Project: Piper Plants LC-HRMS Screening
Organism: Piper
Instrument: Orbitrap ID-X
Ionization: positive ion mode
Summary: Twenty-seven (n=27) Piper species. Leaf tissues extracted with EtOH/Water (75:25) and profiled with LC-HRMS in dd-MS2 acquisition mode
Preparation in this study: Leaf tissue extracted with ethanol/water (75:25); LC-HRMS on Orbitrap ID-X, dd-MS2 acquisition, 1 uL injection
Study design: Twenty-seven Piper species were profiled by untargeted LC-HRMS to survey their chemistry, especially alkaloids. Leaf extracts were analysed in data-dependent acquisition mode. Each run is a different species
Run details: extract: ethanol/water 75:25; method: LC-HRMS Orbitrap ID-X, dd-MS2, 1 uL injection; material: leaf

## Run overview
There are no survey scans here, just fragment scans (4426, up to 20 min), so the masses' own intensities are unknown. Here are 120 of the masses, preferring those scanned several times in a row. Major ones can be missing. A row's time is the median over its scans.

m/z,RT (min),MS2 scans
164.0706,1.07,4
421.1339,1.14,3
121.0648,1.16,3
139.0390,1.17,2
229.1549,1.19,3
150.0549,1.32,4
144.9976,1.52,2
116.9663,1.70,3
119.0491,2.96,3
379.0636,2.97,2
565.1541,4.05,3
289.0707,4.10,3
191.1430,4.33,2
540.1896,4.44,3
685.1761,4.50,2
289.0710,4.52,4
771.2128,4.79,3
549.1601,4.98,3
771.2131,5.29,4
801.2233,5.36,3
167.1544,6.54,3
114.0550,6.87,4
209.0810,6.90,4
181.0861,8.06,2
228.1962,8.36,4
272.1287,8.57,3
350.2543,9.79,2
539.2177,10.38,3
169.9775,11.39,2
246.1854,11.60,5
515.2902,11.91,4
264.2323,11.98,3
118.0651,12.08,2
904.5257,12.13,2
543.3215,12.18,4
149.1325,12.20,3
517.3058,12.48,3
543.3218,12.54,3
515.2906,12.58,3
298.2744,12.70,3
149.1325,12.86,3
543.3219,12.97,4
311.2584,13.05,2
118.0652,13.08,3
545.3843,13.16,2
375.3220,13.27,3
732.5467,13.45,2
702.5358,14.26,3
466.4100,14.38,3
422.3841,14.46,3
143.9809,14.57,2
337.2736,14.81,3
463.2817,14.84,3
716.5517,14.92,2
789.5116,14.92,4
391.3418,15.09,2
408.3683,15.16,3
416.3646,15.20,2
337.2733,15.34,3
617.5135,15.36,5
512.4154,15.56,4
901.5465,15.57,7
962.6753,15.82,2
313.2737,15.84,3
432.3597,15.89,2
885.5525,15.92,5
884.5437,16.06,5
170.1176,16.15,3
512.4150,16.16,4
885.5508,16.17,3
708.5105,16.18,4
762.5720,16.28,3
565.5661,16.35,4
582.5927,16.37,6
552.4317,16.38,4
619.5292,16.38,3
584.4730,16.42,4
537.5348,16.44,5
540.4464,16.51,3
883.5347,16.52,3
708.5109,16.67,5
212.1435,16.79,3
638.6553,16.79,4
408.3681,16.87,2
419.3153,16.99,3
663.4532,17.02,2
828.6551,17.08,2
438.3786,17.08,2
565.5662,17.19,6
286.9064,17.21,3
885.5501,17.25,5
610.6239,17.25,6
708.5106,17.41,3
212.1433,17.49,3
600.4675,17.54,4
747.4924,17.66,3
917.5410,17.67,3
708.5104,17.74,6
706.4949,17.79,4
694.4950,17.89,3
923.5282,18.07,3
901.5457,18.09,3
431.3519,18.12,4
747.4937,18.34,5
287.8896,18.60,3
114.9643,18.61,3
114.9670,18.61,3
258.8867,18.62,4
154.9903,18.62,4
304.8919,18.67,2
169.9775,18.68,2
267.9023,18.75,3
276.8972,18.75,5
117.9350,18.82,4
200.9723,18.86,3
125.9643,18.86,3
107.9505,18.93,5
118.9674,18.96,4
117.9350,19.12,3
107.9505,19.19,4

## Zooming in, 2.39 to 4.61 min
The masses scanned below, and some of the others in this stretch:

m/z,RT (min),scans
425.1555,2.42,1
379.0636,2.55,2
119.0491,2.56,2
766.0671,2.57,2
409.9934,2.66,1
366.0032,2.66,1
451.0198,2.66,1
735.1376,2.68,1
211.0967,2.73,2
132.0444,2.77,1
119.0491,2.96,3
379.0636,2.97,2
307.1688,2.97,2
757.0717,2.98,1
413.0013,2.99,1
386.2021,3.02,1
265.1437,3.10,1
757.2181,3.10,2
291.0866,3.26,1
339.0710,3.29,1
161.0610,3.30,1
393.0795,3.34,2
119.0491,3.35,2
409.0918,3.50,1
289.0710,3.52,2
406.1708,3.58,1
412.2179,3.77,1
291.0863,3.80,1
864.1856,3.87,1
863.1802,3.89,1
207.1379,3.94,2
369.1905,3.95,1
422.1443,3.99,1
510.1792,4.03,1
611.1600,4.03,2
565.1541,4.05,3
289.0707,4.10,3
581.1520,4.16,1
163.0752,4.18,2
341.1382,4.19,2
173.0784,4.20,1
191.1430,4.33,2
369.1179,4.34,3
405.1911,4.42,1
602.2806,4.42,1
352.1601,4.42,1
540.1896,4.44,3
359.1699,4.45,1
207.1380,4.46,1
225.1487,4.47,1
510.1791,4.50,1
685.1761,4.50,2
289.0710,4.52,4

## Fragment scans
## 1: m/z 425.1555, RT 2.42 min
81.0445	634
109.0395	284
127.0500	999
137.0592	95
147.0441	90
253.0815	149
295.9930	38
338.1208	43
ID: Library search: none. Candidate ion formulas, none certain: C19H25N2O9+, score 0.86. If right, neutral C19H24N2O9, [M+H]+. Under C19H25N2O9+: peaks explained: 253.0815 C11H13N2O5+, 147.0441 C9H7O2+, 137.0592 C8H9O2+, 127.0500 C5H7N2O2+, 109.0395 C5H5N2O+, 81.0445 C4H5N2+.

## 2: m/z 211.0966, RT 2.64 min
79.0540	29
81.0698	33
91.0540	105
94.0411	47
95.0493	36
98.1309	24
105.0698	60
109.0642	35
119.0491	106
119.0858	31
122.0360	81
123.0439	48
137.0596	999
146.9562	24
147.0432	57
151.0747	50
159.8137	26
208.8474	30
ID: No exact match. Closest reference: ethyl 2-(2-acetyl-3,5-dihydroxyphenyl)acetate, CCOC(=O)Cc1cc(O)cc(O)c1C(C)=O ([M+H]+ 239.0914), shifted by -27.9949 (-CO). Formula C11H14O4, [M+H]+. The formula is firmer than the structure.
Assigned peaks: 79.0540: C6H7+; 81.0698: C6H9+; 91.0540: C7H7+; 95.0493: C6H7O+; 109.0642: C7H9O+; 119.0491: C8H7O+ (loss of C3H8O3); 123.0439: C7H7O2+ (loss of C4H8O2); 137.0596: C8H9O2+ (loss of C3H6O2); 147.0432: C9H7O2+

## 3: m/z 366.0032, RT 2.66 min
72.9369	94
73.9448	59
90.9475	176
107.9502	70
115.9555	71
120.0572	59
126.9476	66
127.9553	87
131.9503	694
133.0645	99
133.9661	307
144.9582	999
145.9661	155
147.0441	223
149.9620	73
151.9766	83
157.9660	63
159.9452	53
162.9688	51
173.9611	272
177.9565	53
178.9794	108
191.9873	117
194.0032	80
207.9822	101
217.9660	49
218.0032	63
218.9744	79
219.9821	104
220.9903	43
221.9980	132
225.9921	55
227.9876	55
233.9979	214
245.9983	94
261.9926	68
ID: Likely inorganic or metal-containing ion.

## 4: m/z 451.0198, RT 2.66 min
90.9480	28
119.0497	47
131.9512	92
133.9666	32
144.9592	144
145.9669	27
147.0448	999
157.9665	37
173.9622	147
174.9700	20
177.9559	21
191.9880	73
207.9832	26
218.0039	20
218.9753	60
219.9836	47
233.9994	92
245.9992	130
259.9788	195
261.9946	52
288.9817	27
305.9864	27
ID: Likely inorganic or metal-containing ion.

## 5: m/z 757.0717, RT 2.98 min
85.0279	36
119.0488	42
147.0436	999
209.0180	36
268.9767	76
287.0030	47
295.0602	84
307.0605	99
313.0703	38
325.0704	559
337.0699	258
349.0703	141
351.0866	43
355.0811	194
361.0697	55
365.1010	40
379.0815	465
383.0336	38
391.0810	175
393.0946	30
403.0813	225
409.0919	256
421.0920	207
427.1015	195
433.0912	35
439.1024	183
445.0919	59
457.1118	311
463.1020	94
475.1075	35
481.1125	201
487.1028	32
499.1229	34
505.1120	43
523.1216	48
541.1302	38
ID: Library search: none. Candidate ion formulas, none certain: C29H25O24+, score 0.43.

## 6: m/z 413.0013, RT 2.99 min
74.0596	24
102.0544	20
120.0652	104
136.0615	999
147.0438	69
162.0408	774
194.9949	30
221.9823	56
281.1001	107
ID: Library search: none. No confident formula. Fragments with one fitting formula: 162.0408 C6H4N5O+, 136.0615 C5H6N5+, 120.0652 C4H10NO3+. Possible markers: 136.0615 (protonated adenine).

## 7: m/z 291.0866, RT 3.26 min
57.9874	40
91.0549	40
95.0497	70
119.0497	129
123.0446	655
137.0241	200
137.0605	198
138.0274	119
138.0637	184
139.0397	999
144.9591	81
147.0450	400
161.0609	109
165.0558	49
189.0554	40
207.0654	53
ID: Ion formula probably C15H15O6+. This spectrum alone may not be enough to confirm it.
Assigned peaks: 95.0497: C6H7O+; 119.0497: C8H7O+; 123.0446: C7H7O2+; 139.0397: C7H7O3+; 207.0654: C11H11O4+ (loss of C4H4O2)

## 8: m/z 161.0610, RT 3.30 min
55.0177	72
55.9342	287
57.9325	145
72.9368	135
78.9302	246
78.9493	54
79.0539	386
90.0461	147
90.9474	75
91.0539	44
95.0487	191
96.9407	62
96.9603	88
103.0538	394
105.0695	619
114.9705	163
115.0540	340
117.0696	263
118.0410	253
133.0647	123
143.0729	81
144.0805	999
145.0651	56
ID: Ion formula probably C10H9O2+.
Structure candidates for C10H8O2 [M+H]+, most likely first: 6-Methylcoumarin, Cc1ccc2oc(=O)ccc2c1, p=0.07; 7-Methylcoumarin, Cc1ccc2ccc(=O)oc2c1, p=0.05; 6-methylisochromen-3-one, Cc1ccc2coc(=O)cc2c1, p=0.05; 5-hex-4-en-2-ynylidenefuran-2-one, CC=CC#CC=C1C=CC(=O)O1, p=0.04; 2-methyl-1H-indene-4,7-dione, CC1=CC2=C(C1)C(=O)C=CC2=O, p=0.03; none of these, p=0.76
Assigned peaks: 55.0177: C3H3O+; 79.0539: C6H7+ (loss of C4H2O2); 90.0461: C7H6+•; 91.0539: C7H7+ (loss of C3H2O2); 95.0487: C6H7O+ (loss of C4H2O); 103.0538: C8H7+ (loss of C2H2O2); 105.0695: C8H9+ (loss of C2O2); 115.0540: C9H7+ (loss of CH2O2); 117.0696: C9H9+ (loss of CO2); 118.0410: C8H6O+•; 133.0647: C9H9O+ (loss of CO)

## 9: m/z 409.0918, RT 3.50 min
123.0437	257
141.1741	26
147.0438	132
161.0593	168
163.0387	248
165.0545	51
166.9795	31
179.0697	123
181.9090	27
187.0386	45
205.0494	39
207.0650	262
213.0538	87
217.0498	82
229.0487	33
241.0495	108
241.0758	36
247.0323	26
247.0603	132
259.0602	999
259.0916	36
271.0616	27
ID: Ion formula probably C22H17O8+.
Assigned peaks: 123.0437: C7H7O2+; 147.0438: C9H7O2+; 161.0593: C10H9O2+; 163.0387: C9H7O3+; 165.0545: C9H9O3+; 179.0697: C10H11O3+; 187.0386: C11H7O3+; 207.0650: C11H11O4+; 213.0538: C13H9O3+; 217.0498: C12H9O4+; 241.0495: C14H9O4+; 247.0603: C13H11O5+; 259.0602: C14H11O5+

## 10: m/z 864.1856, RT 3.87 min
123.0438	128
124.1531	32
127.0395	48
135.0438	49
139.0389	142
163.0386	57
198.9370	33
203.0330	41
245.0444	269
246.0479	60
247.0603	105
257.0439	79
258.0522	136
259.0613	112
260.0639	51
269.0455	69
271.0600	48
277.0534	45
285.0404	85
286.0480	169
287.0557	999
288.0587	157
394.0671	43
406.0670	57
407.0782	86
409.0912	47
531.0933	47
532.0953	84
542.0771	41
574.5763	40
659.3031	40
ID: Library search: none. No confident formula. Fragments with one fitting formula: 139.0389 C7H7O3+, 123.0438 C7H7O2+.

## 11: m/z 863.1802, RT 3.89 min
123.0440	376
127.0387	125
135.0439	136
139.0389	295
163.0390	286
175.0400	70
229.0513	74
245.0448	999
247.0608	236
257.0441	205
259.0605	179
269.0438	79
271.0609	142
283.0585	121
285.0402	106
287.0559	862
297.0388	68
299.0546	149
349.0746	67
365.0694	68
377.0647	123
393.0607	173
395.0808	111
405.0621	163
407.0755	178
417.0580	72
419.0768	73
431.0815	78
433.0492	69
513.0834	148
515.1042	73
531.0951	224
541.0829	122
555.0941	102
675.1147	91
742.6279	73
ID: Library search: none. No confident formula. Fragments with one fitting formula: 139.0389 C7H7O3+, 127.0387 C6H7O3+, 123.0440 C7H7O2+.

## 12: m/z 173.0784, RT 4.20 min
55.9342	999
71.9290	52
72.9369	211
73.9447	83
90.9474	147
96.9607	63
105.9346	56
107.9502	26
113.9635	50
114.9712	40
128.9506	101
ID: Likely inorganic or metal-containing ion.

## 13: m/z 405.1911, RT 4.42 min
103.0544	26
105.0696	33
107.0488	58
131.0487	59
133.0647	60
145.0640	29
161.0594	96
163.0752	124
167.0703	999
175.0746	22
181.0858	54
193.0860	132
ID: Composition C22H29O7+; not identified further.
Assigned peaks: 107.0488: C7H7O+; 131.0487: C9H7O+; 133.0647: C9H9O+; 161.0594: C10H9O2+; 163.0752: C10H11O2+; 167.0703: C9H11O3+; 181.0858: C10H13O3+; 193.0860: C11H13O3+

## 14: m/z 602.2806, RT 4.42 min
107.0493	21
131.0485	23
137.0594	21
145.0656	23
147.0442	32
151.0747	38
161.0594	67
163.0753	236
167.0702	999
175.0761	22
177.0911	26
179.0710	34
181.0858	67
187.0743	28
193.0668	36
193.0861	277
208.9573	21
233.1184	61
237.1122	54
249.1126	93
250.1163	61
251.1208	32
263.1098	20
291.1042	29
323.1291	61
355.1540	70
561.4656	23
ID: [M+NH4]+ of C28H40O13; a weak lead is COc1cc(CC(CO)C(COC2OC(CO)C(O)C(O)C2O)Cc2cc(OC)c(O)c(OC)c2)cc(OC)c1O or something close to it. Class: Lignan glycosides.
Structure candidates for C28H40O13 [M+NH4]+, most likely first: COc1cc(CC(CO)C(COC2OC(CO)C(O)C(O)C2O)Cc2cc(OC)c(O)c(OC)c2)cc(OC)c1O, p=0.23; COCC(Cc1cc(OC)c(O)c(OC)c1)C(COC1OC(CO)C(O)C(O)C1O)Cc1cc(O)c(O)c(OC)c1, p=0.04; COc1cc(CC(CO)C(CO)Cc2cc(OC)c(OC3OC(CO)C(O)C(O)C3O)c(OC)c2)cc(OC)c1O, p=0.03; none of these, p=0.70
Assigned peaks: 161.0594: C10H9O2+; 163.0753: C10H11O2+; 167.0702: C9H11O3+; 181.0858: C10H13O3+; 193.0861: C11H13O3+; 237.1122: C13H17O4+; 249.1126: C14H17O4+

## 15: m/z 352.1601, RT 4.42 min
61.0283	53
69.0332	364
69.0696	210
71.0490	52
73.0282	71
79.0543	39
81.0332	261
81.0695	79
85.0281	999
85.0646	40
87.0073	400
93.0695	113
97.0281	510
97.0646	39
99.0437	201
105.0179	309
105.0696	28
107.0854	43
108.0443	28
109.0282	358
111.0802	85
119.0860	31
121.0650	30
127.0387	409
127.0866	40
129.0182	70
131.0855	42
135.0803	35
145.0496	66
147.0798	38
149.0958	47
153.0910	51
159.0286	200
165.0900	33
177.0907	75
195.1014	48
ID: Ion C14H26NO9+, likely [M+NH4]+ of C14H22O9; structure open.
Structure candidates for C14H22O9 [M+NH4]+, most likely first: CC(C)=CCOC1OC(COC(=O)CC(=O)O)C(O)C(O)C1O (in silico), p=0.10; C=CC(C)(C)OC1OC(COC(=O)CC(=O)O)C(O)C(O)C1O (in silico), p=0.04; none of these, p=0.86
Assigned peaks: 61.0283: C2H5O2+; 69.0332: C4H5O+; 69.0696: C5H9+; 71.0490: C4H7O+; 73.0282: C3H5O2+; 81.0332: C5H5O+; 81.0695: C6H9+; 85.0281: C4H5O2+; 85.0646: C5H9O+; 87.0073: C3H3O3+; 93.0695: C7H9+; 97.0281: C5H5O2+; 99.0437: C5H7O2+; 105.0179: C3H5O4+; 107.0854: C8H11+; 109.0282: C6H5O2+; 111.0802: C7H11O+; 127.0387: C6H7O3+; 129.0182: C5H5O4+; 131.0855: C10H11+; 145.0496: C6H9O4+; 149.0958: C10H13O+; 153.0910: C9H13O2+; 159.0286: C6H7O5+; 177.0907: C11H13O2+; 195.1014: C11H15O3+

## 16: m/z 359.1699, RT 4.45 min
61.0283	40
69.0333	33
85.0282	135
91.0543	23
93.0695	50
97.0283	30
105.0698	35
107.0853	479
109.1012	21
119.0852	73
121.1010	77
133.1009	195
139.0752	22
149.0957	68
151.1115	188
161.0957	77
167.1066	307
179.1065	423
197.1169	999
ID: Ion C17H27O8+, likely [M+H]+ of C17H26O8; structure open.
Assigned peaks: 85.0282: C4H5O2+; 93.0695: C7H9+; 107.0853: C8H11+; 119.0852: C9H11+; 121.1010: C9H13+; 133.1009: C10H13+; 149.0957: C10H13O+; 151.1115: C10H15O+; 161.0957: C11H13O+; 167.1066: C10H15O2+; 179.1065: C11H15O2+; 197.1169: C11H17O3+

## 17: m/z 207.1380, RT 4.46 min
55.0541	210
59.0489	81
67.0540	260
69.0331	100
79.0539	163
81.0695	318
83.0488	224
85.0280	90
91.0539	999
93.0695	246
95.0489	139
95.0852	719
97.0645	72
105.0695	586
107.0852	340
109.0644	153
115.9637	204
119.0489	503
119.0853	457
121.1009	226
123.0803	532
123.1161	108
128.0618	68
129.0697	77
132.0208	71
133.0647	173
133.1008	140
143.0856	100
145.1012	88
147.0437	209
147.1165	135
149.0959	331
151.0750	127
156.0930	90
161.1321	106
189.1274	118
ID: Composition C13H19O2+; not identified further.
Assigned peaks: 55.0541: C4H7+; 59.0489: C3H7O+; 67.0540: C5H7+; 69.0331: C4H5O+; 79.0539: C6H7+; 81.0695: C6H9+; 83.0488: C5H7O+; 85.0280: C4H5O2+; 91.0539: C7H7+; 93.0695: C7H9+; 95.0489: C6H7O+; 95.0852: C7H11+; 97.0645: C6H9O+; 105.0695: C8H9+; 107.0852: C8H11+; 109.0644: C7H9O+ (loss of C6H10O); 119.0489: C8H7O+ (loss of C5H12O); 119.0853: C9H11+ (loss of C4H8O2); 121.1009: C9H13+ (loss of C4H6O2); 123.0803: C8H11O+ (loss of C5H8O); 123.1161: C9H15+ (loss of C4H4O2); 129.0697: C10H9+; 133.0647: C9H9O+ (loss of C4H10O); 133.1008: C10H13+ (loss of C3H6O2); 143.0856: C11H11+; 145.1012: C11H13+ (loss of C2H6O2); 147.1165: C11H15+ (loss of C2H4O2); 149.0959: C10H13O+ (loss of C3H6O); 151.0750: C9H11O2+ (loss of C4H8); 161.1321: C12H17+ (loss of CH2O2); 189.1274: C13H17O+ (loss of H2O)

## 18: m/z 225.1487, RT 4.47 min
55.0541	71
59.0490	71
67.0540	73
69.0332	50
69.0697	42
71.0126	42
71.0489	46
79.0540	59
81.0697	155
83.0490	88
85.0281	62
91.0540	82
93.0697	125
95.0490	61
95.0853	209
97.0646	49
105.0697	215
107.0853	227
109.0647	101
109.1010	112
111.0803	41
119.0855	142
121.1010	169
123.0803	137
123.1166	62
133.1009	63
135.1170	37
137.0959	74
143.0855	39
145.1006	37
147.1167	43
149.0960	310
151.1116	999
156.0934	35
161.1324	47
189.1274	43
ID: Ion C13H21O3+, likely [M+H]+ of C13H20O3; structure open.
Assigned peaks: 55.0541: C4H7+; 59.0490: C3H7O+; 67.0540: C5H7+; 69.0332: C4H5O+; 69.0697: C5H9+; 71.0126: C3H3O2+; 71.0489: C4H7O+; 79.0540: C6H7+; 81.0697: C6H9+; 83.0490: C5H7O+; 85.0281: C4H5O2+; 91.0540: C7H7+; 93.0697: C7H9+; 95.0490: C6H7O+; 95.0853: C7H11+; 97.0646: C6H9O+; 105.0697: C8H9+; 107.0853: C8H11+; 109.0647: C7H9O+; 109.1010: C8H13+; 111.0803: C7H11O+; 119.0855: C9H11+; 121.1010: C9H13+; 123.0803: C8H11O+; 123.1166: C9H15+; 133.1009: C10H13+ (loss of C3H8O3); 137.0959: C9H13O+ (loss of C4H8O2); 147.1167: C11H15+ (loss of C2H6O3); 149.0960: C10H13O+ (loss of C3H8O2); 151.1116: C10H15O+ (loss of C3H6O2); 161.1324: C12H17+ (loss of CH2O2 + H2O); 189.1274: C13H17O+ (loss of 2 H2O)

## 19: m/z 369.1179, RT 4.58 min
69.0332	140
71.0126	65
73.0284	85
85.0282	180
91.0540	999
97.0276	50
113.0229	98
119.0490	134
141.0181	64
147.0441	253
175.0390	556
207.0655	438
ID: Composition C17H21O9+; not identified further.
Assigned peaks: 69.0332: C4H5O+; 71.0126: C3H3O2+; 73.0284: C3H5O2+; 85.0282: C4H5O2+; 91.0540: C7H7+; 97.0276: C5H5O2+; 113.0229: C5H5O3+; 119.0490: C8H7O+; 141.0181: C6H5O4+; 147.0441: C9H7O2+; 175.0390: C10H7O3+; 207.0655: C11H11O4+

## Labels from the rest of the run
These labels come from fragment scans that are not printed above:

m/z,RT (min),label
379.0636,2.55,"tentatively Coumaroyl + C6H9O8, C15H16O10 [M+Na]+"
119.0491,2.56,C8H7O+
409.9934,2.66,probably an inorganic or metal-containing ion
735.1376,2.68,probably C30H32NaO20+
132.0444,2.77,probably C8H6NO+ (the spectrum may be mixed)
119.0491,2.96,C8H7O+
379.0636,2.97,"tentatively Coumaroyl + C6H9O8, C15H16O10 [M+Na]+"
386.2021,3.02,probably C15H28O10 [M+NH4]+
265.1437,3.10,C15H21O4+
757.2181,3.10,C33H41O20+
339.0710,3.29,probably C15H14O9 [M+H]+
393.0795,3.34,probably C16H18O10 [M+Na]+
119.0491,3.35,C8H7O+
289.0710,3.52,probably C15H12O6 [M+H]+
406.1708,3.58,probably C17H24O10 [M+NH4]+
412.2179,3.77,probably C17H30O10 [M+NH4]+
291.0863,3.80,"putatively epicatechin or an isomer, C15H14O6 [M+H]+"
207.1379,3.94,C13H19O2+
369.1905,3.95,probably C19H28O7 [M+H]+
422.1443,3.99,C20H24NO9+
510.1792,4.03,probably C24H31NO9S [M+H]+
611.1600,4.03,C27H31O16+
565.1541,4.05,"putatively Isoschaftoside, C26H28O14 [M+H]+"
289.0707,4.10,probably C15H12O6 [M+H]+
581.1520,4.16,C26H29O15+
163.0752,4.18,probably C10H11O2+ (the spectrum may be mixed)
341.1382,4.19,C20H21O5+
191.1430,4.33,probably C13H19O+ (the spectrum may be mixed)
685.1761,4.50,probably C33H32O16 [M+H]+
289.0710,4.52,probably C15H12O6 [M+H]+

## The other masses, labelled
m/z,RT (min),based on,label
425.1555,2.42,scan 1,unlabelled
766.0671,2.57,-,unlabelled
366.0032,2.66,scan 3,probably an inorganic or metal-containing ion
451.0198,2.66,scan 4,probably an inorganic or metal-containing ion
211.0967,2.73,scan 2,probably C11H14O4 [M+H]+
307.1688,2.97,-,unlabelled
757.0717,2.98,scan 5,unlabelled
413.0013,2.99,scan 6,unlabelled
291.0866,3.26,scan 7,tentatively C15H15O6+
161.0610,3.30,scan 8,tentatively C10H9O2+
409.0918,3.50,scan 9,tentatively C22H17O8+
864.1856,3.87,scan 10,unlabelled
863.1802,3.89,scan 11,unlabelled
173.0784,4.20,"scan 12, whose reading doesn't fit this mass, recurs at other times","unlabelled (perhaps background, or a peak's tail)"
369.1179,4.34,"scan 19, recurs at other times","C17H21O9+ (perhaps background, or a peak's tail)"
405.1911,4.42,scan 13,C22H29O7+
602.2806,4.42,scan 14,"tentatively COc1cc(CC(CO)C(COC2OC(CO)C(O)C(O)C2O)Cc2cc(OC)c(O)c(OC)c2)cc(OC)c1O or an isomer, C28H40O13 [M+NH4]+"
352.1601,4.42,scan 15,probably C14H22O9 [M+NH4]+
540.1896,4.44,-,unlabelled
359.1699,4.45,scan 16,probably C17H26O8 [M+H]+
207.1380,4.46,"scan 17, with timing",probably [M+H-H2O]+ of the molecule that gives 225.1487 (C13H20O3)
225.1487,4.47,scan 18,probably C13H20O3 [M+H]+
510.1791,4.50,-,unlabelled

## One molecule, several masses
- At 4.47 min, 2 masses probably come from one molecule, C13H20O3: 225.1487 [M+H]+ and 207.1380 [M+H-H2O]+.